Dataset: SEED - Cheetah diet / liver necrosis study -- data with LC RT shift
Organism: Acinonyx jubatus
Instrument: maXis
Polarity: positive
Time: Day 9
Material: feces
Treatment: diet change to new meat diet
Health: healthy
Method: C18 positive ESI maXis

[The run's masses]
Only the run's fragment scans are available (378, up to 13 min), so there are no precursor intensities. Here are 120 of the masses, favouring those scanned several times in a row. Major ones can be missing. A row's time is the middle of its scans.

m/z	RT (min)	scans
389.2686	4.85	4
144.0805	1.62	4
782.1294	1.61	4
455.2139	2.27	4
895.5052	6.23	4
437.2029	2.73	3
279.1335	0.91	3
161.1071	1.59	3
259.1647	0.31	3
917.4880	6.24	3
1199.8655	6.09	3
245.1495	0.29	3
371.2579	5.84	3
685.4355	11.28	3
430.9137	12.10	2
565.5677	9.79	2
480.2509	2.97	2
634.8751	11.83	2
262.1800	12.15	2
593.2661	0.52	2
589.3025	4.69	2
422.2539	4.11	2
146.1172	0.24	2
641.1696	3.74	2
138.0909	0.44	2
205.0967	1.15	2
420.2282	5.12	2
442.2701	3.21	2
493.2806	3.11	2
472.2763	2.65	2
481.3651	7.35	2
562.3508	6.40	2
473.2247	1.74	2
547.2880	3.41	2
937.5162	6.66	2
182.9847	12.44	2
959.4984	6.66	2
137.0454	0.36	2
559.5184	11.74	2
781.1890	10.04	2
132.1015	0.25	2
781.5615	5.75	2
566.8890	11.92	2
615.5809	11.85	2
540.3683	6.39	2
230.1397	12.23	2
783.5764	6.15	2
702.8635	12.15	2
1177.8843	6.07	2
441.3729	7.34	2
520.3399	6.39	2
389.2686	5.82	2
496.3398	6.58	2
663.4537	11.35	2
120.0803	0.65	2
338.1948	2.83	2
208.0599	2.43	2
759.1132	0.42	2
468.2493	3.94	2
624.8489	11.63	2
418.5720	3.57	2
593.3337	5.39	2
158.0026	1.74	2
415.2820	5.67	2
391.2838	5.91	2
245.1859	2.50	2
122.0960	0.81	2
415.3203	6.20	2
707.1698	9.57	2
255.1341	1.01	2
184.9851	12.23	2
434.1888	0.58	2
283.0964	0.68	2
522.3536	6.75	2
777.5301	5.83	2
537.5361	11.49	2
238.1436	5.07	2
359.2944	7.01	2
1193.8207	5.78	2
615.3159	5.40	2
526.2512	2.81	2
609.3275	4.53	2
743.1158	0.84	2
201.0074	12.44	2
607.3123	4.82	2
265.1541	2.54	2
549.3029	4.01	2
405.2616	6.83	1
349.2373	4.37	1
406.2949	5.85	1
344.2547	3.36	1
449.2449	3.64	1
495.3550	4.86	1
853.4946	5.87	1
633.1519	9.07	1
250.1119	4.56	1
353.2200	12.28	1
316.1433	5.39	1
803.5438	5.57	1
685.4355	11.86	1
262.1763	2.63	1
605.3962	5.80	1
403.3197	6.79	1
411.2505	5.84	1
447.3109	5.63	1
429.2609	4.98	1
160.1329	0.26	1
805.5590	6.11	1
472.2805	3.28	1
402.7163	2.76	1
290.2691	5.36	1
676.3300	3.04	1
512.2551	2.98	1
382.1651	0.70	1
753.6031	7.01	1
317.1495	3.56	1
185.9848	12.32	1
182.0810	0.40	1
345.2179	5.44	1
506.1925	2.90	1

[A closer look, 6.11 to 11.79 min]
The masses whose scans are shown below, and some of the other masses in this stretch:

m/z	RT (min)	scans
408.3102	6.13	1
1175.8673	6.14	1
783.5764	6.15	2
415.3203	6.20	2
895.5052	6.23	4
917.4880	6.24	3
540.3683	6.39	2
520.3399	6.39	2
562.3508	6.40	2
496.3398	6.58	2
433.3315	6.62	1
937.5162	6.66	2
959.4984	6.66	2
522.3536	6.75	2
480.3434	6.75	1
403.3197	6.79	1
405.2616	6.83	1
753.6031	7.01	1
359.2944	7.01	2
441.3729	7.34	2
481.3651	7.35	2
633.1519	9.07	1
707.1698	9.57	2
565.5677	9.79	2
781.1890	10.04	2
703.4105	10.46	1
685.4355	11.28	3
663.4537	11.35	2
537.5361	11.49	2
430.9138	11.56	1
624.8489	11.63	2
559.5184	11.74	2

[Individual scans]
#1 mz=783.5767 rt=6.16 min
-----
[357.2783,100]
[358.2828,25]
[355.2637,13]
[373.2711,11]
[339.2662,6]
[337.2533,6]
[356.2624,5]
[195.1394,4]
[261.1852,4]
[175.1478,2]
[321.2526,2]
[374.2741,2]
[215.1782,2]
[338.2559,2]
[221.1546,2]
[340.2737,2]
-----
Tentatively CC(CCC(=O)O)C1CCC2C3C(O)CC4CC(OC(=O)CCC(C)C5CCC6C7C(O)CC8CC(O)CCC8(C)C7CC(O)C56C)CCC4(C)C3CCC12C or a related isomer (C48H78O8, [M+H]+).
Structure candidates for C48H78O8 [M+H]+, most likely first: CC(CCC(=O)O)C1CCC2C3C(O)CC4CC(OC(=O)CCC(C)C5CCC6C7C(O)CC8CC(O)CCC8(C)C7CC(O)C56C)CCC4(C)C3CCC12C: 38%; CC(CCC(=O)OC1CCC2(C)C(C1)CC(O)C1C2CC(O)C2(C)C(C(C)CCC(=O)O)CCC12)C1CCC2C3CCC4CC(O)CCC4(C)C3CC(O)C12C: 10%; CC(CCC(=O)OC1CCC2(C)C(C1)CC(O)C1C2CC(O)C2(C)C(C(C)CCC(=O)O)CCC12)C1CCC2C3C(O)CC4CC(O)CCC4(C)C3CCC12C: 7%; none of these: 45%
Assigned peaks: 339.2662 = C24H35O+; 355.2637 = C24H35O2+; 357.2783 = C24H37O2+; 373.2711 = C24H37O3+

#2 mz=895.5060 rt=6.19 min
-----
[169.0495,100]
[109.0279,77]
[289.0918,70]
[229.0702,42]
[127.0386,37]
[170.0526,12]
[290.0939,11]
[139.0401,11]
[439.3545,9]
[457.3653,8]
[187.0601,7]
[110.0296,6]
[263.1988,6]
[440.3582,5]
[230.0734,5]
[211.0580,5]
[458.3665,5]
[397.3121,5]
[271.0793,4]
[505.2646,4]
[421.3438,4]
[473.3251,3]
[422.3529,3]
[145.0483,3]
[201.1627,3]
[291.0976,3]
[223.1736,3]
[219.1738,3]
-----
C47H75O16+; most likely C47H74O16 as [M+H]+. No structure assigned. Class: Prenol lipids.
Assigned peaks: 109.0279 = C6H5O2+; 127.0386 = C6H7O3+; 169.0495 = C8H9O4+; 187.0601 = C8H11O5+; 229.0702 = C10H13O6+; 263.1988 = C17H27O2+; 271.0793 = C12H15O7+; 289.0918 = C12H17O8+; 421.3438 = C30H45O+; 439.3545 = C30H47O2+; 457.3653 = C30H49O3+; 505.2646 = C24H41O11+

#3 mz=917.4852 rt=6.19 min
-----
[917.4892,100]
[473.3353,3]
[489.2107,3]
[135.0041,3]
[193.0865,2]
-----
Appears at about the same time as scan 2, and the two masses fit one molecule, C47H74O16, as [M+H]+ there and [M+Na]+ here. The ion is then C47H74NaO16+.
Assigned peaks: 135.0041 = C5H4NaO3+; 473.3353 = C31H46NaO2+; 489.2107 = C26H33O9+; 917.4892 = C47H74NaO16+ (precursor)

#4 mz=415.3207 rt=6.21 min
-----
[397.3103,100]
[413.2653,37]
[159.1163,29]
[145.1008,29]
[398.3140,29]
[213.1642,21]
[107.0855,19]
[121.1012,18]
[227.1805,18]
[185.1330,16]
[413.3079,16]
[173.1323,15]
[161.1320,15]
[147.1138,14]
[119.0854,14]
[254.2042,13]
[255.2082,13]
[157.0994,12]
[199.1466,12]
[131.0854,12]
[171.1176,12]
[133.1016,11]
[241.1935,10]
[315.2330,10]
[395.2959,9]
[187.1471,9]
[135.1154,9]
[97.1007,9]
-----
[M+H-2H2O]+ of C27H46O5; probably trihydroxycholestanoic acid, CC(CCCC(C)C1CCC2C3C(O)CC4CC(O)CCC4(C)C3CC(O)C12C)C(=O)O or a near isomer. Class: Steroids and steroid derivatives.
Structure candidates for C27H46O5 [M+H-2H2O]+, most likely first: trihydroxycholestanoic acid, CC(CCCC(C)C1CCC2C3C(O)CC4CC(O)CCC4(C)C3CC(O)C12C)C(=O)O: 21%; CC(CCCC(C)C1CC(O)C2C3C(O)CC4CC(O)CCC4(C)C3CCC12C)C(=O)O: 6%; CCC1C(O)C2C(CC(O)C3(C)C(C(C)CC(C)C(=O)O)CCC23)C2(C)CCC(O)CC12: 4%; none of these: 69%
Assigned peaks: 97.1007 = C7H13+; 107.0855 = C8H11+; 119.0854 = C9H11+; 121.1012 = C9H13+; 131.0854 = C10H11+; 133.1016 = C10H13+; 145.1008 = C11H13+; 159.1163 = C12H15+; 161.1320 = C12H17+; 173.1323 = C13H17+; 187.1471 = C14H19+; 199.1466 = C15H19+; 241.1935 = C18H25+; 397.3103 = C27H41O2+ loss of H2O

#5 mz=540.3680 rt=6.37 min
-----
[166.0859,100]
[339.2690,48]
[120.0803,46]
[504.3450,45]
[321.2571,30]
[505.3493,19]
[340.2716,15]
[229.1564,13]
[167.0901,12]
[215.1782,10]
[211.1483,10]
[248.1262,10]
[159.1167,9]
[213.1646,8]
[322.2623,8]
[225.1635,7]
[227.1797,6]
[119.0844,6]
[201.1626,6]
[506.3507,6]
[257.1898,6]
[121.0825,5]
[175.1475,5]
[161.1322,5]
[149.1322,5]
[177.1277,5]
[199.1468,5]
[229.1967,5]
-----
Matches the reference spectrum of Phe-DCA. Formula C33H49NO5, ion [M+H]+, structure C1CC2CC(O)CCC2(C)C2CC(O)C3(C)C(C(C)CCC(=O)NC(Cc4ccccc4)C(=O)O)CCC3C12. Alternative with the same formula: Phenylalanine conjugated chenodeoxycholic acid (CC(CCC(=O)NC(Cc1ccccc1)C(=O)O)C1CCC2C3C(O)CC4CC(O)CCC4(C)C3CCC12C).
Assigned peaks: 119.0844 = C9H11+; 120.0803 = C8H10N+; 149.1322 = C11H17+; 159.1167 = C12H15+; 161.1322 = C12H17+; 166.0859 = C9H12NO2+; 175.1475 = C13H19+; 177.1277 = C12H17O+; 199.1468 = C15H19+; 201.1626 = C15H21+; 211.1483 = C16H19+; 215.1782 = C16H23+; 225.1635 = C17H21+; 227.1797 = C17H23+; 248.1262 = C14H18NO3+; 257.1898 = C18H25O+; 321.2571 = C24H33+; 504.3450 = C33H46NO3+ loss of 2 H2O

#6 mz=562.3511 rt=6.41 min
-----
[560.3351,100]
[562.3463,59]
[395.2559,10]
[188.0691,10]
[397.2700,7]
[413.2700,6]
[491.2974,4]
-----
Comes out with scan 5, and together they fit one molecule, C33H49NO5, as [M+H]+ there and [M+Na]+ here. So this ion is probably C33H49NNaO5+.

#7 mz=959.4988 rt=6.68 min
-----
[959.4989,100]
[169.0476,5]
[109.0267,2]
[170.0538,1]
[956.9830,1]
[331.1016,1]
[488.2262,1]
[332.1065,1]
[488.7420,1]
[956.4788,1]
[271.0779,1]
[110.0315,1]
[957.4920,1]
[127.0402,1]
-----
The ion is C49H76NaO17+. This ion alone may not settle the call.

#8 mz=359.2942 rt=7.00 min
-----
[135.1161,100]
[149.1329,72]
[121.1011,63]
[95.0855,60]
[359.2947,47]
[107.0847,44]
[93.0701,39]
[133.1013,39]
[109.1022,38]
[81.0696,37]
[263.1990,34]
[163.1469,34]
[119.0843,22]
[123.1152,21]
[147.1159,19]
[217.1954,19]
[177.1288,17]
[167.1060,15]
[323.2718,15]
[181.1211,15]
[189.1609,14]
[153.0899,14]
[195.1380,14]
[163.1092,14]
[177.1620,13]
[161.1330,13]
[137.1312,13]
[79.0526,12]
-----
[M+H-H2O]+ of C24H40O3; best candidate, uncertain: Lithocholic acid, CC(CCC(=O)O)C1CCC2C3CCC4CC(O)CCC4(C)C3CCC12C. Class: Steroids and steroid derivatives.
Structure candidates for C24H40O3 [M+H-H2O]+, most likely first: Lithocholic acid, CC(CCC(=O)O)C1CCC2C3CCC4CC(O)CCC4(C)C3CCC12C: 60%; CC(CCC(=O)O)C1CCC2C3CCC4CCCC(O)C4(C)C3CCC12C: 4%; 7alpha-Hydroxy-5beta-cholan-24-oic Acid, CC(CCC(=O)O)C1CCC2C3C(O)CC4CCCCC4(C)C3CCC12C: 3%; none of these: 33%
Assigned peaks: 81.0696 = C6H9+; 93.0701 = C7H9+; 95.0855 = C7H11+; 107.0847 = C8H11+; 119.0843 = C9H11+; 121.1011 = C9H13+; 133.1013 = C10H13+; 135.1161 = C10H15+; 137.1312 = C10H17+; 147.1159 = C11H15+; 149.1329 = C11H17+; 153.0899 = C9H13O2+; 163.1469 = C12H19+; 167.1060 = C10H15O2+; 181.1211 = C11H17O2+; 195.1380 = C12H19O2+; 217.1954 = C16H25+; 263.1990 = C17H27O2+ loss of C7H12; 323.2718 = C24H35+ loss of 2 H2O; 359.2947 = C24H39O2+ (precursor)

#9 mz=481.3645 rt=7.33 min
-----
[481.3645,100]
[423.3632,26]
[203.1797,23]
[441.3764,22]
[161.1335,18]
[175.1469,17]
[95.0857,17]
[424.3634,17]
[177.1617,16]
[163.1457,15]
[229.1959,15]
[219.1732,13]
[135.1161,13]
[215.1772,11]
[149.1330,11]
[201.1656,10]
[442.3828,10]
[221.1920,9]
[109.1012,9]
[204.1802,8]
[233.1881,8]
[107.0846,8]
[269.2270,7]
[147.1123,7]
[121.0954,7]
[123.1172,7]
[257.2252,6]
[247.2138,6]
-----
Tentative composition C32H49O3+. Possibly formed in the source.

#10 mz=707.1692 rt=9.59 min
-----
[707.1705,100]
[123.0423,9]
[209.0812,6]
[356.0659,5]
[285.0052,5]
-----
Likely siloxane background ion. A better scan would help confirm this.

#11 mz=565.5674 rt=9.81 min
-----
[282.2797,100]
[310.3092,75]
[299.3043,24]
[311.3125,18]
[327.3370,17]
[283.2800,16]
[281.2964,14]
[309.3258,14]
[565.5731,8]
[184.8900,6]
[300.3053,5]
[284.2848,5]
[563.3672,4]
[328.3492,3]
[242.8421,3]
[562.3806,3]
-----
[M+H]+ of C36H72N2O2; probably N-[2-(hexadecanoylamino)ethyl]octadecanamide, CCCCCCCCCCCCCCCCCC(=O)NCCNC(=O)CCCCCCCCCCCCCCC or a near isomer. Class: Fatty Acyls.
Assigned peaks: 282.2797 = C18H36NO+; 299.3043 = C18H39N2O+; 309.3258 = C20H41N2+; 310.3092 = C20H40NO+; 327.3370 = C20H43N2O+

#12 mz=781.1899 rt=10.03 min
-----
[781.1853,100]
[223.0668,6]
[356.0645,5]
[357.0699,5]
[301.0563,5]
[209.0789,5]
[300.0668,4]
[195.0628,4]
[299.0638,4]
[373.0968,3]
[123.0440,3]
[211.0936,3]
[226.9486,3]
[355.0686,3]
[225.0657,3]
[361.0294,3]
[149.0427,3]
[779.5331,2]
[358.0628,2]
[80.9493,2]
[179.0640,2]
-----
Likely siloxane background ion. A better scan would help confirm this.

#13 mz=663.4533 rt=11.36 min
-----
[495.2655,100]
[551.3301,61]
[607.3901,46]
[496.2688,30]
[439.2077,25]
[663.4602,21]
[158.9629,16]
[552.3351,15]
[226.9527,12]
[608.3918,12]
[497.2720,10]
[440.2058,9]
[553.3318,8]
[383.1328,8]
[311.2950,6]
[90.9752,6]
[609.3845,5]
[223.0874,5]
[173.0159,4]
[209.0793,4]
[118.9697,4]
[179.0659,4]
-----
Likely Tris(2,4-di-tert-butylphenyl)phosphate, CC(C)(C)c1ccc(OP(=O)(Oc2ccc(C(C)(C)C)cc2C(C)(C)C)Oc2ccc(C(C)(C)C)cc2C(C)(C)C)c(C(C)(C)C)c1 (C42H63O4P, [M+H]+).

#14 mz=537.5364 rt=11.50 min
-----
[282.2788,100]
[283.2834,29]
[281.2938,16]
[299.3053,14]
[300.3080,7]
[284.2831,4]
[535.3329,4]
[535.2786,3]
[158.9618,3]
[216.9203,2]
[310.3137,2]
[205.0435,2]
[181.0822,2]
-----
C34H69N2O2+; most likely C34H68N2O2 as [M+H]+. No structure assigned. A better scan would help confirm this.
Structure candidates for C34H68N2O2 [M+H]+, most likely first: N-[2-(hexadecanoylamino)ethyl]hexadecanamide, CCCCCCCCCCCCCCCC(=O)NCCNC(=O)CCCCCCCCCCCCCCC: 32%; 2-hexyl-N-[2-(2-hexyldecanoylamino)ethyl]decanamide, CCCCCCCCC(CCCCCC)C(=O)NCCNC(=O)C(CCCCCC)CCCCCCCC: 5%; none of these: 63%
Assigned peaks: 281.2938 = C18H37N2+; 282.2788 = C18H36NO+; 299.3053 = C18H39N2O+

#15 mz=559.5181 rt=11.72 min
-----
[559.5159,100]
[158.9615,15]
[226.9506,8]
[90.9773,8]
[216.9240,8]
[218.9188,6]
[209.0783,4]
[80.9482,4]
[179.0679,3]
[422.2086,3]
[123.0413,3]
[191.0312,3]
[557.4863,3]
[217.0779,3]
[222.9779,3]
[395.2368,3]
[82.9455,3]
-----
Likely inorganic or metal-containing ion.

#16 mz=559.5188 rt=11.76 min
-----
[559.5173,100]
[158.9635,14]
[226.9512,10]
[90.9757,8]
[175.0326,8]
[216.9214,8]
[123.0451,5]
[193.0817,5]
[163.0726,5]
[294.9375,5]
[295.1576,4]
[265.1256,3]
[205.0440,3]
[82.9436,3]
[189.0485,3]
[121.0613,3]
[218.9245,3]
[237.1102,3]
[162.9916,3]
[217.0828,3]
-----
Likely inorganic or metal-containing ion. A better scan would help confirm this.

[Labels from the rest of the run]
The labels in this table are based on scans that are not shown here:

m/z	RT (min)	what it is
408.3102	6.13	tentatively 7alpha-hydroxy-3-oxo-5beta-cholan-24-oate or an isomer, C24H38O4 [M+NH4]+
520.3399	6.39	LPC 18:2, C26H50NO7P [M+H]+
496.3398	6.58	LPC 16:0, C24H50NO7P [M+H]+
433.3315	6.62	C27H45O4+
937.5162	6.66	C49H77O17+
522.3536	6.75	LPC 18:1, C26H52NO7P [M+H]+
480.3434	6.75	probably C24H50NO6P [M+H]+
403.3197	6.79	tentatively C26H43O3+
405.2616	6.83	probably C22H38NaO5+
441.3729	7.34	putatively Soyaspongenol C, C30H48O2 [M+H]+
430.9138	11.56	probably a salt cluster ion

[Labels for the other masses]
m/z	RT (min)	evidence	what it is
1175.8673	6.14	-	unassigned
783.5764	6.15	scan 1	tentatively CC(CCC(=O)O)C1CCC2C3C(O)CC4CC(OC(=O)CCC(C)C5CCC6C7C(O)CC8CC(O)CCC8(C)C7CC(O)C56C)CCC4(C)C3CCC12C or an isomer, C48H78O8 [M+H]+
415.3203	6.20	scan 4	likely trihydroxycholestanoic acid or an isomer, C27H46O5 [M+H-2H2O]+
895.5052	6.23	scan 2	probably C47H74O16 [M+H]+
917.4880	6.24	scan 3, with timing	probably [M+Na]+ of the molecule that gives 895.5052 (C47H74O16)
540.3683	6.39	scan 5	putatively Phe-DCA or an isomer, C33H49NO5 [M+H]+
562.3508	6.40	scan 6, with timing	probably [M+Na]+ of the molecule that gives 540.3683 (putatively Phe-DCA or an isomer)
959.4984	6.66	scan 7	probably C49H76NaO17+
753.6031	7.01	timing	probably [2M+H]+ of the molecule that gives 359.2944 (tentatively Lithocholic acid)
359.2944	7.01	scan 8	tentatively Lithocholic acid, C24H40O3 [M+H-H2O]+
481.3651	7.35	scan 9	tentatively C32H49O3+
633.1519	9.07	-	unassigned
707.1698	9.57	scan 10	probably a siloxane background ion
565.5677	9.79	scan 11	likely N-[2-(hexadecanoylamino)ethyl]octadecanamide or an isomer, C36H72N2O2 [M+H]+, usually a lab contaminant
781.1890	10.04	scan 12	probably a siloxane background ion
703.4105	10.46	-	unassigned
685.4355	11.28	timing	probably [M+Na]+ of the molecule that gives 663.4537 (likely Tris(2,4-di-tert-butylphenyl)phosphate), usually a lab contaminant
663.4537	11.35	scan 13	likely Tris(2,4-di-tert-butylphenyl)phosphate, C42H63O4P [M+H]+, usually a lab contaminant
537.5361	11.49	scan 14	probably C34H68N2O2 [M+H]+
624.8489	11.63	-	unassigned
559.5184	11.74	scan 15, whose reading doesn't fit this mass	unassigned

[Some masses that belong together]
- At 6.23 min, 2 masses probably come from one molecule, C47H74O16: 895.5052 [M+H]+ and 917.4880 [M+Na]+.
- At 6.39 min, 2 masses probably come from one molecule, putatively Phe-DCA or an isomer (C33H49NO5): 540.3683 [M+H]+ and 562.3508 [M+Na]+.
- At 7.01 min, 2 masses probably come from one molecule, tentatively Lithocholic acid (C24H40O3): 359.2944 [M+H-H2O]+ and 753.6031 [2M+H]+.
- At 11.35 min, 2 masses probably come from one molecule, likely Tris(2,4-di-tert-butylphenyl)phosphate (C42H63O4P), usually a lab contaminant: 663.4537 [M+H]+ and 685.4355 [M+Na]+.